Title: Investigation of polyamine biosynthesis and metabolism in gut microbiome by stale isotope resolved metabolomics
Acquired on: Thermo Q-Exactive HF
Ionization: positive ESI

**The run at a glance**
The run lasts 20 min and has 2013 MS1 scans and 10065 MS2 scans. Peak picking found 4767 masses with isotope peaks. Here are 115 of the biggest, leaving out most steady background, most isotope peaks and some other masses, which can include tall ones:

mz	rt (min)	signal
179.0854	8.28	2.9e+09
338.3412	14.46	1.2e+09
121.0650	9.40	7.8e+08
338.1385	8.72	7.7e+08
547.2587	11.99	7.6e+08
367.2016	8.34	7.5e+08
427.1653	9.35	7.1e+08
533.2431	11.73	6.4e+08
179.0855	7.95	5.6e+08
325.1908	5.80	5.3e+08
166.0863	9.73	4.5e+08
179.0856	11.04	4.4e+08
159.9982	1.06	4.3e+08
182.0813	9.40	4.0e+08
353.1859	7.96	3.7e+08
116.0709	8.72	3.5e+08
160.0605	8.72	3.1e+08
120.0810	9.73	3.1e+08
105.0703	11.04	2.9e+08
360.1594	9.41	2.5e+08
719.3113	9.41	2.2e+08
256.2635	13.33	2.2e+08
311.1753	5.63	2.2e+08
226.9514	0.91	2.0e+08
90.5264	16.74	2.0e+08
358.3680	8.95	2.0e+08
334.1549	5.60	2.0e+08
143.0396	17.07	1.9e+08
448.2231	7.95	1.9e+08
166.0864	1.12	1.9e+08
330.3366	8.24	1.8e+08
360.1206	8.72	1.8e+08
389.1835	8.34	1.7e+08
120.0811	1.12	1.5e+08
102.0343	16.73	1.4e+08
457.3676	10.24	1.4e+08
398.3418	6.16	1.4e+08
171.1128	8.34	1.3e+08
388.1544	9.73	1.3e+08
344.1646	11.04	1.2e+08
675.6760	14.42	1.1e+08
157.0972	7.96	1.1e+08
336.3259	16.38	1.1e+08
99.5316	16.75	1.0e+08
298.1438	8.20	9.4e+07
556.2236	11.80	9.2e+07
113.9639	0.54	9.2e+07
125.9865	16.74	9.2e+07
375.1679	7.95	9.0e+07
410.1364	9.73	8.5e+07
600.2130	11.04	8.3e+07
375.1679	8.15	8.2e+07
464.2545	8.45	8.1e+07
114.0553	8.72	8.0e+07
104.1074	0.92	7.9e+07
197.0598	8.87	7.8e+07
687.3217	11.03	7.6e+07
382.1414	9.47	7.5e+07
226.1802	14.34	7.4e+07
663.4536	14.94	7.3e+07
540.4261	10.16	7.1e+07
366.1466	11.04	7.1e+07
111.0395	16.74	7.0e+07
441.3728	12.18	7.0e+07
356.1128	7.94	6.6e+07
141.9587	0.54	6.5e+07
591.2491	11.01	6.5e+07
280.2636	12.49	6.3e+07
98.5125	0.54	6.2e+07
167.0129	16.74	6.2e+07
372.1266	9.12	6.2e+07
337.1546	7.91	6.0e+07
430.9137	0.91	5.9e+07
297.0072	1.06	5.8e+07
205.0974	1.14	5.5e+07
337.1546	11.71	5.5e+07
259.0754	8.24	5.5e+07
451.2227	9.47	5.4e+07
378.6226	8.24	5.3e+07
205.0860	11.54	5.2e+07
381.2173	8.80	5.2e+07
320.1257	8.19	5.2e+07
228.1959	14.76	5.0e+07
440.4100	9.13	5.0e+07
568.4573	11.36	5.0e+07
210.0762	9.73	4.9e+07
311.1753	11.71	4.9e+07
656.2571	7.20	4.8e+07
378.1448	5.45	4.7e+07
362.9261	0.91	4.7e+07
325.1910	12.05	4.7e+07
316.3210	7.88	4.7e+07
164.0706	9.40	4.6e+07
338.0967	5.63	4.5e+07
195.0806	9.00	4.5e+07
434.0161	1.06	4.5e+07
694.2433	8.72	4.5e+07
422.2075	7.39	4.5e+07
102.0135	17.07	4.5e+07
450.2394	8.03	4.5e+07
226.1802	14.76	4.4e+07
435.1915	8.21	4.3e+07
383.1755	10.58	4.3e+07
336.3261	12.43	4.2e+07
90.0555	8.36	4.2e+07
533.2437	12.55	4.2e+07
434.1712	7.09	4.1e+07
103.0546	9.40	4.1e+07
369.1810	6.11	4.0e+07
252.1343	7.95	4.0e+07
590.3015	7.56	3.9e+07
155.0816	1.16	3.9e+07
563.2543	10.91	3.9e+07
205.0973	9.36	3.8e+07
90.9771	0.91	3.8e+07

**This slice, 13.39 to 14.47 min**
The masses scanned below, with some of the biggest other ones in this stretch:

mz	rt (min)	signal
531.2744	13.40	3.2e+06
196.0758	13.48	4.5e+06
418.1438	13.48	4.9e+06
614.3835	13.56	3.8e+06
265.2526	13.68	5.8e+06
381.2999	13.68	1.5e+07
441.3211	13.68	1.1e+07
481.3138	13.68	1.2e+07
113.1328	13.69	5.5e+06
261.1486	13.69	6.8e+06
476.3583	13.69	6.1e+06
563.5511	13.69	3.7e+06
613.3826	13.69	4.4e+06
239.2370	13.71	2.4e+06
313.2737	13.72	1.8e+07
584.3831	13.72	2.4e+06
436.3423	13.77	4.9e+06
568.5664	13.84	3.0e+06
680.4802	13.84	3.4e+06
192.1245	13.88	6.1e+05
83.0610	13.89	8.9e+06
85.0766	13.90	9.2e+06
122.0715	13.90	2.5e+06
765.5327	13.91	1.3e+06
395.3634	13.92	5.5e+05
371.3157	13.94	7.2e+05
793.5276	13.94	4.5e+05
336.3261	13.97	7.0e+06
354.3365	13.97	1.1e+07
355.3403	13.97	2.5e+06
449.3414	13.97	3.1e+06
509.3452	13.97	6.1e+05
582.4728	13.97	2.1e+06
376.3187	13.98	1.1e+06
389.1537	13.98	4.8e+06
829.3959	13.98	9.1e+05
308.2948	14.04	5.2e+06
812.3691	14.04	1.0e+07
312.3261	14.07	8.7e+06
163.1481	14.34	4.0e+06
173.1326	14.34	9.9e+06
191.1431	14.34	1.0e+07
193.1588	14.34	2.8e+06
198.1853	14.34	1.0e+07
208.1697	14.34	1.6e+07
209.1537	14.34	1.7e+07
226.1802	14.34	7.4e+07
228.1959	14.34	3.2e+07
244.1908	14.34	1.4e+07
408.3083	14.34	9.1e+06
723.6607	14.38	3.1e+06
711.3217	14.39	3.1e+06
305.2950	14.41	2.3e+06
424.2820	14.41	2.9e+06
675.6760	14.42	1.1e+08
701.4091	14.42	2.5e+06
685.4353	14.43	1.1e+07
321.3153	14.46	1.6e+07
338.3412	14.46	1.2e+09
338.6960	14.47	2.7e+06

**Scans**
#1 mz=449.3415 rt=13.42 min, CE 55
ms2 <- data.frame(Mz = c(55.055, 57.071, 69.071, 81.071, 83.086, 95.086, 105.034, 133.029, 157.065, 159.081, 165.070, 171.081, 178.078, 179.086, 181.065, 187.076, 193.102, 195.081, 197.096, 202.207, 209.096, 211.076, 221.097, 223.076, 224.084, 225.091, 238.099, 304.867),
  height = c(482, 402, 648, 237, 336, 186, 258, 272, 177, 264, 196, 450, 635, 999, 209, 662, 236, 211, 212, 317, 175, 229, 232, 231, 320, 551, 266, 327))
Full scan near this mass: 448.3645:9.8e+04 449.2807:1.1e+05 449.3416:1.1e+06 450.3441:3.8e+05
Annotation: C31H45O2+; most likely C31H44O2 as [M+H]+. No structure assigned. Estimated probability 0.80. Likely class: Prenol lipids.
Candidates, with the chance of each:
0.19 CC(=CCC1=C(C)C(=O)c2ccccc2C1=O)CCC=C(C)CCCC(C)CCCC(C)C as [M+H]+
0.06 Phytonadione epoxide, (E,2S,3R)-, CC(=CCC12OC1(C)C(=O)c1ccccc1C2=O)CCCC(C)CCCC(C)CCCC(C)C as [M+H-H2O]+
0.04 C#CC(C)(CCCC(C)CCCC(C)CCCC(C)C)C1=C(C)C(=O)c2ccccc2C1=O as [M+H]+
0.71 something else
Peaks:
m/z 55.055 C4H7+
m/z 57.071 C4H9+
m/z 69.071 C5H9+
m/z 81.071 C6H9+
m/z 83.086 C6H11+
m/z 95.086 C7H11+
m/z 105.034 C7H5O+
m/z 133.029 C8H5O2+
m/z 157.065 C11H9O+
m/z 159.081 C11H11O+
m/z 165.070 C13H9+
m/z 171.081 C12H11O+
m/z 178.078 C14H10+•
m/z 179.086 C14H11+
m/z 181.065 C13H9O+
m/z 187.076 C12H11O2+
m/z 193.102 C15H13+
m/z 195.081 C14H11O+
m/z 197.096 C14H13O+
m/z 209.096 C15H13O+
m/z 211.076 C14H11O2+
m/z 221.097 C16H13O+
m/z 223.076 C15H11O2+
m/z 224.084 C15H12O2+•
m/z 225.091 C15H13O2+
m/z 238.099 C16H14O2+•

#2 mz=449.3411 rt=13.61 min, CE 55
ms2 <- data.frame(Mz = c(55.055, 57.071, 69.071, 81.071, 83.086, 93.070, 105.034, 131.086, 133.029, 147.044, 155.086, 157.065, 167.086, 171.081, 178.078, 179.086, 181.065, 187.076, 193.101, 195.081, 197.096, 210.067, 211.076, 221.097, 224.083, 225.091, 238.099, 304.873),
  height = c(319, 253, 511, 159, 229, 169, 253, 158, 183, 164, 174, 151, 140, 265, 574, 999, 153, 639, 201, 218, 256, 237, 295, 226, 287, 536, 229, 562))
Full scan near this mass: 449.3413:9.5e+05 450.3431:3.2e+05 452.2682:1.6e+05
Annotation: C31H45O2+; most likely C31H44O2 as [M+H]+. No structure assigned. Estimated probability 0.81. Likely class: Prenol lipids.
Candidates, with the chance of each:
0.19 CC(=CCC1=C(C)C(=O)c2ccccc2C1=O)CCC=C(C)CCCC(C)CCCC(C)C as [M+H]+
0.06 Phytonadione epoxide, (E,2S,3R)-, CC(=CCC12OC1(C)C(=O)c1ccccc1C2=O)CCCC(C)CCCC(C)CCCC(C)C as [M+H-H2O]+
0.04 C#CC(C)(CCCC(C)CCCC(C)CCCC(C)C)C1=C(C)C(=O)c2ccccc2C1=O as [M+H]+
0.71 something else
Peaks:
m/z 55.055 C4H7+
m/z 57.071 C4H9+
m/z 69.071 C5H9+
m/z 81.071 C6H9+
m/z 83.086 C6H11+
m/z 93.070 C7H9+
m/z 105.034 C7H5O+
m/z 131.086 C10H11+
m/z 133.029 C8H5O2+
m/z 147.044 C9H7O2+
m/z 155.086 C12H11+
m/z 157.065 C11H9O+
m/z 167.086 C13H11+
m/z 171.081 C12H11O+
m/z 178.078 C14H10+•
m/z 179.086 C14H11+
m/z 181.065 C13H9O+
m/z 187.076 C12H11O2+
m/z 193.101 C15H13+
m/z 195.081 C14H11O+
m/z 197.096 C14H13O+
m/z 210.067 C14H10O2+•
m/z 211.076 C14H11O2+
m/z 221.097 C16H13O+
m/z 224.083 C15H12O2+•
m/z 225.091 C15H13O2+

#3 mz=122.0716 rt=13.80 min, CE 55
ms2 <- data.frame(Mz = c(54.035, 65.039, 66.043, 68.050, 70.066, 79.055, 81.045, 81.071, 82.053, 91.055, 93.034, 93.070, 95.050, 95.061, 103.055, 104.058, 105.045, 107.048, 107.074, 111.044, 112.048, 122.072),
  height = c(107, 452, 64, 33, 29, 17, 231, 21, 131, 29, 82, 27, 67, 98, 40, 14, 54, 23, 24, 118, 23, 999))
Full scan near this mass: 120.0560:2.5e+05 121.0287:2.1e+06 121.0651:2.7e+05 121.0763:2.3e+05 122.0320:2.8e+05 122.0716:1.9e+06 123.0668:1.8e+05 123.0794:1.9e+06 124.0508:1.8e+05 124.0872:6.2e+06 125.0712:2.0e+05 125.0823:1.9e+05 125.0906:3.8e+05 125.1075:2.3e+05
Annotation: Ion formula probably C6H8N3+. Estimated probability 0.66.
Peaks:
m/z 54.035 C3H4N+ (C3H4N2 lost)
m/z 65.039 C5H5+ (CH3N3 lost)
m/z 68.050 C4H6N+ (C2H2N2 lost)
m/z 81.045 C4H5N2+ (C2H3N lost)
m/z 95.061 C5H7N2+ (HCN lost)
m/z 105.045 C6H5N2+ (NH3 lost)
m/z 122.072 C6H8N3+ precursor

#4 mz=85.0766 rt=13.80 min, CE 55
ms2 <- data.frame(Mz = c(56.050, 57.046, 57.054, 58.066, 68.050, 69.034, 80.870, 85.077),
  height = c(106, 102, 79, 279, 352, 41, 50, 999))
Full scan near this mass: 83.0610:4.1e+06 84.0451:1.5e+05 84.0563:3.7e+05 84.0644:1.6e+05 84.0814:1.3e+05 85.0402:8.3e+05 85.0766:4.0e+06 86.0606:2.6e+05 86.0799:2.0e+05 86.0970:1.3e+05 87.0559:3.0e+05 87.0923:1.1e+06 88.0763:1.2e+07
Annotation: C4H9N2+; most likely C4H8N2 as [M+H]+. No structure assigned. Estimated probability 0.84.
Peaks:
m/z 56.050 C3H6N+ (CH3N lost)
m/z 57.046 C2H5N2+ (C2H4 lost)
m/z 58.066 C3H8N+ (HCN lost)
m/z 68.050 C4H6N+ (NH3 lost)
m/z 85.077 C4H9N2+ precursor

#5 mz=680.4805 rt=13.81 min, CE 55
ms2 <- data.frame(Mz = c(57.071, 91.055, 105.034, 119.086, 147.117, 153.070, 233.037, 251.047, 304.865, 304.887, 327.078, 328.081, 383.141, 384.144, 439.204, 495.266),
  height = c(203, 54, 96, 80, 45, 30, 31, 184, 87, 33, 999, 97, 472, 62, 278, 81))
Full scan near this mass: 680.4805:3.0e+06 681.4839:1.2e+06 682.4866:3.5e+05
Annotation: C42H67NO4P+; most likely C42H63O4P as [M+NH4]+. No structure assigned. Estimated probability 0.81. Likely class: Organic phosphoric acids and derivatives.
Candidates for C42H63O4P [M+NH4]+, with the chance of each:
0.24 Tris(2,4-di-tert-butylphenyl)phosphate, CC(C)(C)c1ccc(OP(=O)(Oc2ccc(C(C)(C)C)cc2C(C)(C)C)Oc2ccc(C(C)(C)C)cc2C(C)(C)C)c(C(C)(C)C)c1
0.04 tris[2-(2,4,4-trimethylpentan-2-yl)phenyl] phosphate, CC(C)(C)CC(C)(C)c1ccccc1OP(=O)(Oc1ccccc1C(C)(C)CC(C)(C)C)Oc1ccccc1C(C)(C)CC(C)(C)C
0.03 tris[4-(2,4,4-trimethylpentan-2-yl)phenyl] phosphate, CC(C)(C)CC(C)(C)c1ccc(OP(=O)(Oc2ccc(C(C)(C)CC(C)(C)C)cc2)Oc2ccc(C(C)(C)CC(C)(C)C)cc2)cc1
0.69 something else
Peaks:
m/z 57.071 C4H9+
m/z 91.055 C7H7+
m/z 105.034 C7H5O+
m/z 119.086 C9H11+
m/z 147.117 C11H15+
m/z 251.047 C12H12O4P+
m/z 327.078 C18H16O4P+
m/z 383.141 C22H24O4P+
m/z 439.204 C26H32O4P+

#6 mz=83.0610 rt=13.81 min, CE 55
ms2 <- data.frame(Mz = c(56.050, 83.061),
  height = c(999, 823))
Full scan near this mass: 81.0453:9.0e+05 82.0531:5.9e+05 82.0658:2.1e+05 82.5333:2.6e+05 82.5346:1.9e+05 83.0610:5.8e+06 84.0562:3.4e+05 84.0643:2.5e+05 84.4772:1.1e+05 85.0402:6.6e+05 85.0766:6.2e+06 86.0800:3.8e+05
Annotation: C4H7N2+; most likely C4H6N2 as [M+H]+. No structure assigned. Estimated probability 0.83.
Candidates for C4H6N2 [M+H]+, with the chance of each:
0.29 Fomepizole, Cc1cn[nH]c1
0.08 4-methylimidazole, Cc1cnc[nH]1
0.08 1-Methylimidazole, Cn1ccnc1
0.04 2-Methylimidazole, Cc1ncc[nH]1
0.51 something else
Peaks:
m/z 56.050 C3H6N+ (HCN lost)
m/z 83.061 C4H7N2+ precursor

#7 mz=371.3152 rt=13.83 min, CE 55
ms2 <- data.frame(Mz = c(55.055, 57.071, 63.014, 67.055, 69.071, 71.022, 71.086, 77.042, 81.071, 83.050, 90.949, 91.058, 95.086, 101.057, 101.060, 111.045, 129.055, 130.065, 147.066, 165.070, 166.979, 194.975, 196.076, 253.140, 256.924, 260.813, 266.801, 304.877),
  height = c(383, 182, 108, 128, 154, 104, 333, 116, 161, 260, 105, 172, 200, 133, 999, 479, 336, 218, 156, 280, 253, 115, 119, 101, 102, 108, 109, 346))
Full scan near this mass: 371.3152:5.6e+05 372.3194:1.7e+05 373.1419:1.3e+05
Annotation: Ion formula probably C22H43O4+. Estimated probability 0.61.
Peaks:
m/z 55.055 C4H7+
m/z 57.071 C4H9+
m/z 67.055 C5H7+
m/z 69.071 C5H9+
m/z 71.086 C5H11+
m/z 81.071 C6H9+
m/z 83.050 C5H7O+
m/z 95.086 C7H11+
m/z 101.060 C5H9O2+
m/z 111.045 C6H7O2+
m/z 129.055 C6H9O3+
m/z 147.066 C6H11O4+

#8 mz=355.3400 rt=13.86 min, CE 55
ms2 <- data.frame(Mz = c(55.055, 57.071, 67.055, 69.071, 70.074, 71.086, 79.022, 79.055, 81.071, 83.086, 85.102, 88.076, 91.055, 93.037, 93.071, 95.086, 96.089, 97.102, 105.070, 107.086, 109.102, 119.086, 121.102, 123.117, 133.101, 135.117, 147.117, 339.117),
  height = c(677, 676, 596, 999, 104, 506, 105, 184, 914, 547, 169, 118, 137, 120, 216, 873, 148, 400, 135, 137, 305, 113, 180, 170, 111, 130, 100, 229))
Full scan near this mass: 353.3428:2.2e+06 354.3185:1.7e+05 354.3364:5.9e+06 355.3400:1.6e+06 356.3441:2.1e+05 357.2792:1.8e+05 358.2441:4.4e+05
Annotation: C22H44NO2+; most likely C22H40O2 as [M+NH4]+. No structure assigned. The selected precursor is its M+1 isotope peak. Estimated probability 0.79.

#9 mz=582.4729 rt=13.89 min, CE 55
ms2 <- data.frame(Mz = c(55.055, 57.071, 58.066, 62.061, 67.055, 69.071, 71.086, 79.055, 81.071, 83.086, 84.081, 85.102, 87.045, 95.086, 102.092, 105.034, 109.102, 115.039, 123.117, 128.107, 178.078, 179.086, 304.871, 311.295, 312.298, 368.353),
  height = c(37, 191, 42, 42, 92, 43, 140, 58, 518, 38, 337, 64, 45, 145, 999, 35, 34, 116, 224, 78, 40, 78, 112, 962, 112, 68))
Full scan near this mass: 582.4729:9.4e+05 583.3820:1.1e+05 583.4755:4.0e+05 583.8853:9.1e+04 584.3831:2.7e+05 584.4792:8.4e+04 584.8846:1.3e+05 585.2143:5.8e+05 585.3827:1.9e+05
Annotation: Ion formula probably C34H64NO6+. Estimated probability 0.81.
Peaks:
m/z 57.071 C4H9+
m/z 58.066 C3H8N+
m/z 62.061 C2H8NO+
m/z 67.055 C5H7+
m/z 69.071 C5H9+
m/z 71.086 C5H11+
m/z 79.055 C6H7+
m/z 81.071 C6H9+
m/z 84.081 C5H10N+
m/z 85.102 C6H13+
m/z 87.045 C4H7O2+
m/z 95.086 C7H11+
m/z 102.092 C5H12NO+
m/z 115.039 C5H7O3+
m/z 123.117 C9H15+
m/z 128.107 C7H14NO+
m/z 179.086 C14H11+
m/z 368.353 C23H46NO2+

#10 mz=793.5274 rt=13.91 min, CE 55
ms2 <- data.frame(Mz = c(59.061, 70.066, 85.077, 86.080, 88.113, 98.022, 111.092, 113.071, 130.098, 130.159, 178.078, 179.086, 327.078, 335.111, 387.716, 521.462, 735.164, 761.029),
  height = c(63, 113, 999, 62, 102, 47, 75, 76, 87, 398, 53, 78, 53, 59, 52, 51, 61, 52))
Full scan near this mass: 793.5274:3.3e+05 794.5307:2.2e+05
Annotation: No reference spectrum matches. No formula scored well. By mass alone: 130.159 C8H20N+, 130.098 C5H12N3O+, 113.071 C5H9N2O+, 111.092 C6H11N2+, 88.113 C5H14N+, 85.077 C4H9N2+, 70.066 C4H8N+.

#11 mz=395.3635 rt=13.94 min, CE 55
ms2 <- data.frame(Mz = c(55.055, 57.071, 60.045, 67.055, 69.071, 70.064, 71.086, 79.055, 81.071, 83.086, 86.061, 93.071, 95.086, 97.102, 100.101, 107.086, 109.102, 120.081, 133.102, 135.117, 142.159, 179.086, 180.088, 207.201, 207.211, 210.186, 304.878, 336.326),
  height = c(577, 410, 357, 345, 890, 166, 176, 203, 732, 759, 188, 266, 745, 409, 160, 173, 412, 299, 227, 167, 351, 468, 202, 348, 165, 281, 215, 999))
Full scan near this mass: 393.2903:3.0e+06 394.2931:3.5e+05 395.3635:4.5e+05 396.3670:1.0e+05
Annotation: Ion formula probably C24H47N2O2+. This ion alone may not settle the call. Estimated probability 0.87.
Peaks:
m/z 55.055 C4H7+
m/z 57.071 C4H9+
m/z 60.045 C2H6NO+
m/z 67.055 C5H7+
m/z 69.071 C5H9+
m/z 71.086 C5H11+
m/z 79.055 C6H7+
m/z 81.071 C6H9+
m/z 83.086 C6H11+
m/z 86.061 C4H8NO+
m/z 93.071 C7H9+
m/z 95.086 C7H11+
m/z 97.102 C7H13+
m/z 107.086 C8H11+
m/z 109.102 C8H13+
m/z 120.081 C8H10N+
m/z 133.102 C10H13+
m/z 135.117 C10H15+
m/z 142.159 C9H20N+
m/z 207.211 C15H27+
m/z 210.186 C13H24NO+

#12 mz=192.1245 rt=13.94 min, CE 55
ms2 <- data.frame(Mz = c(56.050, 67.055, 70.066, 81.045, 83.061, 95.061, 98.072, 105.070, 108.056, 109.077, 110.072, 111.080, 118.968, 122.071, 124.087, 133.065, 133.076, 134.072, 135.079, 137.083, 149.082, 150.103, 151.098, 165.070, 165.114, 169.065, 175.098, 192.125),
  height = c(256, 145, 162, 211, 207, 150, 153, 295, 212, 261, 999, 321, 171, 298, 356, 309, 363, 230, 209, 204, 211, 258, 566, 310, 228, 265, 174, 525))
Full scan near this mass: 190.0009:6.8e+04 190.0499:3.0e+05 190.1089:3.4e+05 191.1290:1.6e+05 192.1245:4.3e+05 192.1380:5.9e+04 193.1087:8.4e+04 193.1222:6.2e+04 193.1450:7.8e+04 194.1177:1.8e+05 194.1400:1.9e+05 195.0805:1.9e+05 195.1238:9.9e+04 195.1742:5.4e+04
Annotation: Ion formula C9H14N5+; adduct and structure open. Estimated probability 0.99.
Peaks:
m/z 56.050 C3H6N+
m/z 67.055 C5H7+
m/z 70.066 C4H8N+
m/z 81.045 C4H5N2+
m/z 83.061 C4H7N2+
m/z 95.061 C5H7N2+ (C4H7N3 lost)
m/z 98.072 C4H8N3+ (C5H6N2 lost)
m/z 108.056 C5H6N3+ (C4H8N2 lost)
m/z 109.077 C6H9N2+ (C3H5N3 lost)
m/z 110.072 C5H8N3+ (C4H6N2 lost)
m/z 122.071 C6H8N3+ (C3H6N2 lost)
m/z 124.087 C6H10N3+ (C3H4N2 lost)
m/z 133.065 C7H7N3+•
m/z 133.076 C8H9N2+ (CH5N3 lost)
m/z 134.072 C7H8N3+ (C2H6N2 lost)
m/z 135.079 C7H9N3+•
m/z 137.083 C6H9N4+ (C3H5N lost)
m/z 149.082 C7H9N4+ (C2H5N lost)
m/z 150.103 C8H12N3+ (CH2N2 lost)
m/z 151.098 C7H11N4+ (C2H3N lost)
m/z 165.114 C8H13N4+ (HCN lost)
m/z 175.098 C9H11N4+ (NH3 lost)
m/z 192.125 C9H14N5+ precursor

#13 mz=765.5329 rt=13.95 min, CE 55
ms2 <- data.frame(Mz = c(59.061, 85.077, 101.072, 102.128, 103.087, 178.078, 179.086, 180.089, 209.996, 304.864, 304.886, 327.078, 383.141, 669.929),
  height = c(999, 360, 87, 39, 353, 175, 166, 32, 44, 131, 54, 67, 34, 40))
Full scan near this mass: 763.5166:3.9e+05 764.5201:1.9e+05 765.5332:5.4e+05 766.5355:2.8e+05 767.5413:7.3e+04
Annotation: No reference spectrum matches. No formula scored well. By mass alone: 103.087 C4H11N2O+, 101.072 C4H9N2O+, 85.077 C4H9N2+.

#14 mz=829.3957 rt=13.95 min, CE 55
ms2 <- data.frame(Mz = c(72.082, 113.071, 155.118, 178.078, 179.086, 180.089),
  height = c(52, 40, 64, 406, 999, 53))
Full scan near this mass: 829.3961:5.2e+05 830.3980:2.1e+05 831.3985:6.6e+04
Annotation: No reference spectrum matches. No formula scored well. By mass alone: 155.118 C8H15N2O+, 72.082 C4H10N+.

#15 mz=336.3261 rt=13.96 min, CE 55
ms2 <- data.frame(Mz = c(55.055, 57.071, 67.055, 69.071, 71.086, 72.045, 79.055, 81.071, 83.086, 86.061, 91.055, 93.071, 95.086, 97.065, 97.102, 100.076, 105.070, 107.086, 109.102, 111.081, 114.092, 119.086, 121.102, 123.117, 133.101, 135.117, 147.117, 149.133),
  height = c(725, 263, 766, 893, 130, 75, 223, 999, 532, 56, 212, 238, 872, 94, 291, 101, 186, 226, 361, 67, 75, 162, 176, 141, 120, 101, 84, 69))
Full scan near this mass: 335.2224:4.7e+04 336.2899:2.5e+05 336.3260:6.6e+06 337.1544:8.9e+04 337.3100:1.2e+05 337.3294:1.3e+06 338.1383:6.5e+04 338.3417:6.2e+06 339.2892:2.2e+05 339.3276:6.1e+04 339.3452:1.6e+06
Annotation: Tentatively the lipid FA 22:2 amide (C22H41NO, [M+H]+). Estimated probability 0.90.
Peaks:
m/z 55.055 C4H7+
m/z 57.071 C4H9+
m/z 67.055 C5H7+
m/z 69.071 C5H9+
m/z 71.086 C5H11+
m/z 72.045 C3H6NO+
m/z 79.055 C6H7+
m/z 81.071 C6H9+
m/z 83.086 C6H11+
m/z 86.061 C4H8NO+
m/z 91.055 C7H7+
m/z 93.071 C7H9+
m/z 95.086 C7H11+
m/z 97.065 C6H9O+
m/z 97.102 C7H13+
m/z 100.076 C5H10NO+
m/z 105.070 C8H9+
m/z 107.086 C8H11+
m/z 109.102 C8H13+
m/z 111.081 C7H11O+
m/z 114.092 C6H12NO+
m/z 119.086 C9H11+
m/z 121.102 C9H13+
m/z 123.117 C9H15+
m/z 133.101 C10H13+
m/z 135.117 C10H15+
m/z 147.117 C11H15+
m/z 149.133 C11H17+

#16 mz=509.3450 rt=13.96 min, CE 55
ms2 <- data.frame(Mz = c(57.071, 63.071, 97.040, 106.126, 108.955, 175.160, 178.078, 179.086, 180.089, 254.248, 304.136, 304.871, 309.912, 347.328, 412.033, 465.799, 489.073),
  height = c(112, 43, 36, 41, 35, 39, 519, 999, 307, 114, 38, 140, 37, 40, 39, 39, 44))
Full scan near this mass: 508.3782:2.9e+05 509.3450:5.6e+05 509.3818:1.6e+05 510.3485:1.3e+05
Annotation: Ion formula probably C32H46NO4+. The selected precursor is its M+1 isotope peak. Estimated probability 0.67.

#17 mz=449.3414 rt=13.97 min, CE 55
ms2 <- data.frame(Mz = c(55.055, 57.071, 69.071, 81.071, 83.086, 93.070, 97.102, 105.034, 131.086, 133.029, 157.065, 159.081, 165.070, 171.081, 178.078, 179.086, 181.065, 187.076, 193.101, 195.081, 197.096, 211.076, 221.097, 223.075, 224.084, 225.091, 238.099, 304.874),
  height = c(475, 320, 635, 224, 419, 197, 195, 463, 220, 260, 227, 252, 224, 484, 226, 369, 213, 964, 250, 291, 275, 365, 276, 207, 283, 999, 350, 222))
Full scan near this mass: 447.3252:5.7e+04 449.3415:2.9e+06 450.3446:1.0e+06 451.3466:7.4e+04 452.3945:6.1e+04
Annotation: Ion formula C31H45O2+; adduct and structure open. Estimated probability 0.93. Likely class: Prenol lipids.
Peaks:
m/z 55.055 C4H7+
m/z 57.071 C4H9+
m/z 69.071 C5H9+
m/z 81.071 C6H9+
m/z 83.086 C6H11+
m/z 93.070 C7H9+
m/z 97.102 C7H13+
m/z 105.034 C7H5O+
m/z 131.086 C10H11+
m/z 133.029 C8H5O2+
m/z 157.065 C11H9O+
m/z 159.081 C11H11O+
m/z 165.070 C13H9+
m/z 171.081 C12H11O+
m/z 178.078 C14H10+•
m/z 179.086 C14H11+
m/z 181.065 C13H9O+
m/z 187.076 C12H11O2+
m/z 193.101 C15H13+
m/z 195.081 C14H11O+
m/z 197.096 C14H13O+
m/z 211.076 C14H11O2+
m/z 221.097 C16H13O+
m/z 223.075 C15H11O2+
m/z 224.084 C15H12O2+•
m/z 225.091 C15H13O2+
m/z 238.099 C16H14O2+•

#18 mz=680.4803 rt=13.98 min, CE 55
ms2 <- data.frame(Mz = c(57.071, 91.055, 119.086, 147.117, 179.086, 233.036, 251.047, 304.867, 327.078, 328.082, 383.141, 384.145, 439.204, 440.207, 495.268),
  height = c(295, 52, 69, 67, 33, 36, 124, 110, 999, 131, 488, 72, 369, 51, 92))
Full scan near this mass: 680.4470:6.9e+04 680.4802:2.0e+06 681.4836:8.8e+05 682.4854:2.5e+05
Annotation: C42H67NO4P+; most likely C42H63O4P as [M+NH4]+. No structure assigned.

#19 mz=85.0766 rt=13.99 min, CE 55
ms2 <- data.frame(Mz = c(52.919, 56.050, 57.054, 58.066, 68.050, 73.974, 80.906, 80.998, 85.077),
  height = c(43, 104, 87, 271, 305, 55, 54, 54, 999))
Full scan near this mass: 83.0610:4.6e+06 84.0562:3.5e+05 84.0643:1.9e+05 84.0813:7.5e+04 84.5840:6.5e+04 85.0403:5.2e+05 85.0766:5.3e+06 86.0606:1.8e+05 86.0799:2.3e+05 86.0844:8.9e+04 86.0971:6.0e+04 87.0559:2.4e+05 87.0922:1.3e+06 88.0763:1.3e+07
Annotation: C4H9N2+; most likely C4H8N2 as [M+H]+. No structure assigned. Estimated probability 0.82.
Peaks:
m/z 56.050 C3H6N+ (CH3N lost)
m/z 58.066 C3H8N+ (HCN lost)
m/z 68.050 C4H6N+ (NH3 lost)
m/z 85.077 C4H9N2+ precursor

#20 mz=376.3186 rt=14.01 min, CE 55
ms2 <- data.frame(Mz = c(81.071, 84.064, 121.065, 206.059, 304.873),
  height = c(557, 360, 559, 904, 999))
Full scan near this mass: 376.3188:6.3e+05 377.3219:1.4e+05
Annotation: Ion formula C22H43NNaO2+; adduct and structure open. This ion alone may not settle the call.

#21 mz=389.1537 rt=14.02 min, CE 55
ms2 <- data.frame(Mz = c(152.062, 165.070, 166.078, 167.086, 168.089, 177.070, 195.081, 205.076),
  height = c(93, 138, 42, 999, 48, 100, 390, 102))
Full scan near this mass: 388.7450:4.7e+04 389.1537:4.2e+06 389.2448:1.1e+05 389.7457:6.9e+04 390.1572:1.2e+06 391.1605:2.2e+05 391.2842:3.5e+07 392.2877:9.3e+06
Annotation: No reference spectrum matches. Ranked ion formulas (unconfirmed): C28H21O2+ 0.75; C20H25N2O4S+ 0.24. Assuming C28H21O2+: fragments: 195.081 C14H11O+, 177.070 C14H9+, 167.086 C13H11+, 165.070 C13H9+.

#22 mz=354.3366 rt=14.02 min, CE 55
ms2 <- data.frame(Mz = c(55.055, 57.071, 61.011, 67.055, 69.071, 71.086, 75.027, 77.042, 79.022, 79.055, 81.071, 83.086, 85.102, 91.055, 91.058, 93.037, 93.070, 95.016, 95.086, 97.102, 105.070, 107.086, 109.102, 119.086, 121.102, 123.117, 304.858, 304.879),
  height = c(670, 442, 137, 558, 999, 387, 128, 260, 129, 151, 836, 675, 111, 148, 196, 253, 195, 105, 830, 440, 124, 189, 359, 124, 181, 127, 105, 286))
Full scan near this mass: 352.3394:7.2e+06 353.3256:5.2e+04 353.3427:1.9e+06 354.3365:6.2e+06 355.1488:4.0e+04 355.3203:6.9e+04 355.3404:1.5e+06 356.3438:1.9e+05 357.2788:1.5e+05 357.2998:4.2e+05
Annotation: C22H44NO2+; most likely C22H40O2 as [M+NH4]+. No structure assigned. Estimated probability 0.85.
Peaks:
m/z 55.055 C4H7+
m/z 57.071 C4H9+
m/z 67.055 C5H7+
m/z 69.071 C5H9+
m/z 71.086 C5H11+
m/z 79.055 C6H7+
m/z 81.071 C6H9+
m/z 83.086 C6H11+
m/z 85.102 C6H13+
m/z 91.055 C7H7+
m/z 93.070 C7H9+
m/z 95.086 C7H11+
m/z 97.102 C7H13+
m/z 105.070 C8H9+
m/z 107.086 C8H11+
m/z 109.102 C8H13+
m/z 119.086 C9H11+
m/z 121.102 C9H13+
m/z 123.117 C9H15+

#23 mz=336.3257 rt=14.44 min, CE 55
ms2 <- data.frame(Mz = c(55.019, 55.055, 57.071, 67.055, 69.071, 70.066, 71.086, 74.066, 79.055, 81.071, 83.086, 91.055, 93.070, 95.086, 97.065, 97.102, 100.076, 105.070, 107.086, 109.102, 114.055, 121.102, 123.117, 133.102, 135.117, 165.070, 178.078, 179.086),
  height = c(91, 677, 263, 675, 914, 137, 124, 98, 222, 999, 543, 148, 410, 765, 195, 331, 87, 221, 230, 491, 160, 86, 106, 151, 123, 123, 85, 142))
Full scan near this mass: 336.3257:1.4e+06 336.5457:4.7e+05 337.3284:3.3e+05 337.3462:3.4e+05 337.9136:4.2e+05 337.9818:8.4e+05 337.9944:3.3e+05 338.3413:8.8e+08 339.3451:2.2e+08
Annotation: Tentatively the lipid FA 22:2 amide (C22H41NO, [M+H]+). Estimated probability 0.88.
Peaks:
m/z 55.019 C3H3O+
m/z 55.055 C4H7+
m/z 57.071 C4H9+
m/z 67.055 C5H7+
m/z 69.071 C5H9+
m/z 70.066 C4H8N+
m/z 71.086 C5H11+
m/z 79.055 C6H7+
m/z 81.071 C6H9+
m/z 83.086 C6H11+
m/z 91.055 C7H7+
m/z 93.070 C7H9+
m/z 95.086 C7H11+
m/z 97.065 C6H9O+
m/z 97.102 C7H13+
m/z 100.076 C5H10NO+
m/z 105.070 C8H9+
m/z 107.086 C8H11+
m/z 109.102 C8H13+
m/z 121.102 C9H13+
m/z 123.117 C9H15+
m/z 133.102 C10H13+
m/z 135.117 C10H15+

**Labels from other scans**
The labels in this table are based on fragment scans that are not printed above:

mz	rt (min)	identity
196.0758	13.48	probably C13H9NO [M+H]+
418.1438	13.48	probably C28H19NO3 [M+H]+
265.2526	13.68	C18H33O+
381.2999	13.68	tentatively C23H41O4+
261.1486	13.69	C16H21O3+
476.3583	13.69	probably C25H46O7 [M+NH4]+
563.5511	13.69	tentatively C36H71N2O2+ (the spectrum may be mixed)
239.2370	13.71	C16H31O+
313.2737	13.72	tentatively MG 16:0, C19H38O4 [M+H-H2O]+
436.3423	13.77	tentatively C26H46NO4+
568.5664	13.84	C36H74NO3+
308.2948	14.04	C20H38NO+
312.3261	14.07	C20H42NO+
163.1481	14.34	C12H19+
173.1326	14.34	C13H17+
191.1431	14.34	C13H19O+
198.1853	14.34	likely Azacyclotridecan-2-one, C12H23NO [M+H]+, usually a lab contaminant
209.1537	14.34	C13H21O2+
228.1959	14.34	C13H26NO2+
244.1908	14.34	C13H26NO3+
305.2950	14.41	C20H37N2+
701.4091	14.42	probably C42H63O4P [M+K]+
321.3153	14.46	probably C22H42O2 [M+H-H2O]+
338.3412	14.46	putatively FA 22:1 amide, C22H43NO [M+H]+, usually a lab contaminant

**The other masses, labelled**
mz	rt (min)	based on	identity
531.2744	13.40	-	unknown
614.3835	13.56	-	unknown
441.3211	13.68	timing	probably [M+H-H2O]+ of the molecule that gives 476.3583 (C25H46O7)
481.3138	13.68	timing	probably [M+Na]+ of the molecule that gives 476.3583 (C25H46O7)
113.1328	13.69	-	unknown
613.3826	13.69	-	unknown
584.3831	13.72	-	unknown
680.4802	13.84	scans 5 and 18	probably C42H63O4P [M+NH4]+
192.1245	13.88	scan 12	C9H14N5+
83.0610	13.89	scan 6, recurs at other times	probably C4H6N2 [M+H]+ (perhaps background, or a peak's tail)
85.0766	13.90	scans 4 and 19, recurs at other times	probably C4H8N2 [M+H]+ (perhaps background, or a peak's tail)
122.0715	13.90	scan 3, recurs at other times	tentatively C6H8N3+ (perhaps background, or a peak's tail)
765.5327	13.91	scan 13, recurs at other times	unknown (perhaps background, or a peak's tail)
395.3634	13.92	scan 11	tentatively C24H47N2O2+
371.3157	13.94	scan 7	tentatively C22H43O4+
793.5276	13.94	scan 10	unknown
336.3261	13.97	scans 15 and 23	tentatively FA 22:2 amide, C22H41NO [M+H]+, usually a lab contaminant
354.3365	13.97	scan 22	probably C22H40O2 [M+NH4]+
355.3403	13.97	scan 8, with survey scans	probably an isotope peak of 353.3428
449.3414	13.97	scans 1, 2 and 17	probably C31H44O2 [M+H]+
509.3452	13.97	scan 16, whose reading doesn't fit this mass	unknown
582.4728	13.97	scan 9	tentatively C34H64NO6+
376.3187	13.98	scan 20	probably C22H43NNaO2+
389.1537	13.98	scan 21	unknown
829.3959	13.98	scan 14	unknown
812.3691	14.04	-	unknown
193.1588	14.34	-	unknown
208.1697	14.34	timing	probably [M+H-2H2O]+ of the molecule that gives 244.1908 (C13H25NO3)
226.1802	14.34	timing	probably [M+H-H2O]+ of the molecule that gives 244.1908 (C13H25NO3)
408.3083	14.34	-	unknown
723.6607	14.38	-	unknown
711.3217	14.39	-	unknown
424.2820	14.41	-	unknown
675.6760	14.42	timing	probably [2M+H]+ of the molecule that gives 338.3412 (putatively FA 22:1 amide), usually a lab contaminant
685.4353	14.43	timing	probably [M+Na]+ of the molecule that gives 701.4091 (C42H63O4P)
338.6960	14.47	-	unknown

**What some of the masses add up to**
- At 13.69 min, 3 masses probably come from one molecule, C25H46O7: 476.3583 [M+NH4]+, 481.3138 [M+Na]+ and 441.3211 [M+H-H2O]+.
- At 14.34 min, 3 masses probably come from one molecule, C13H25NO3: 244.1908 [M+H]+, 226.1802 [M+H-H2O]+ and 208.1697 [M+H-2H2O]+.
- At 14.42 min, 2 masses probably come from one molecule, C42H63O4P: 701.4091 [M+K]+ and 685.4353 [M+Na]+.
- At 14.46 min, 2 masses probably come from one molecule, putatively FA 22:1 amide (C22H43NO), usually a lab contaminant: 338.3412 [M+H]+ and 675.6760 [2M+H]+.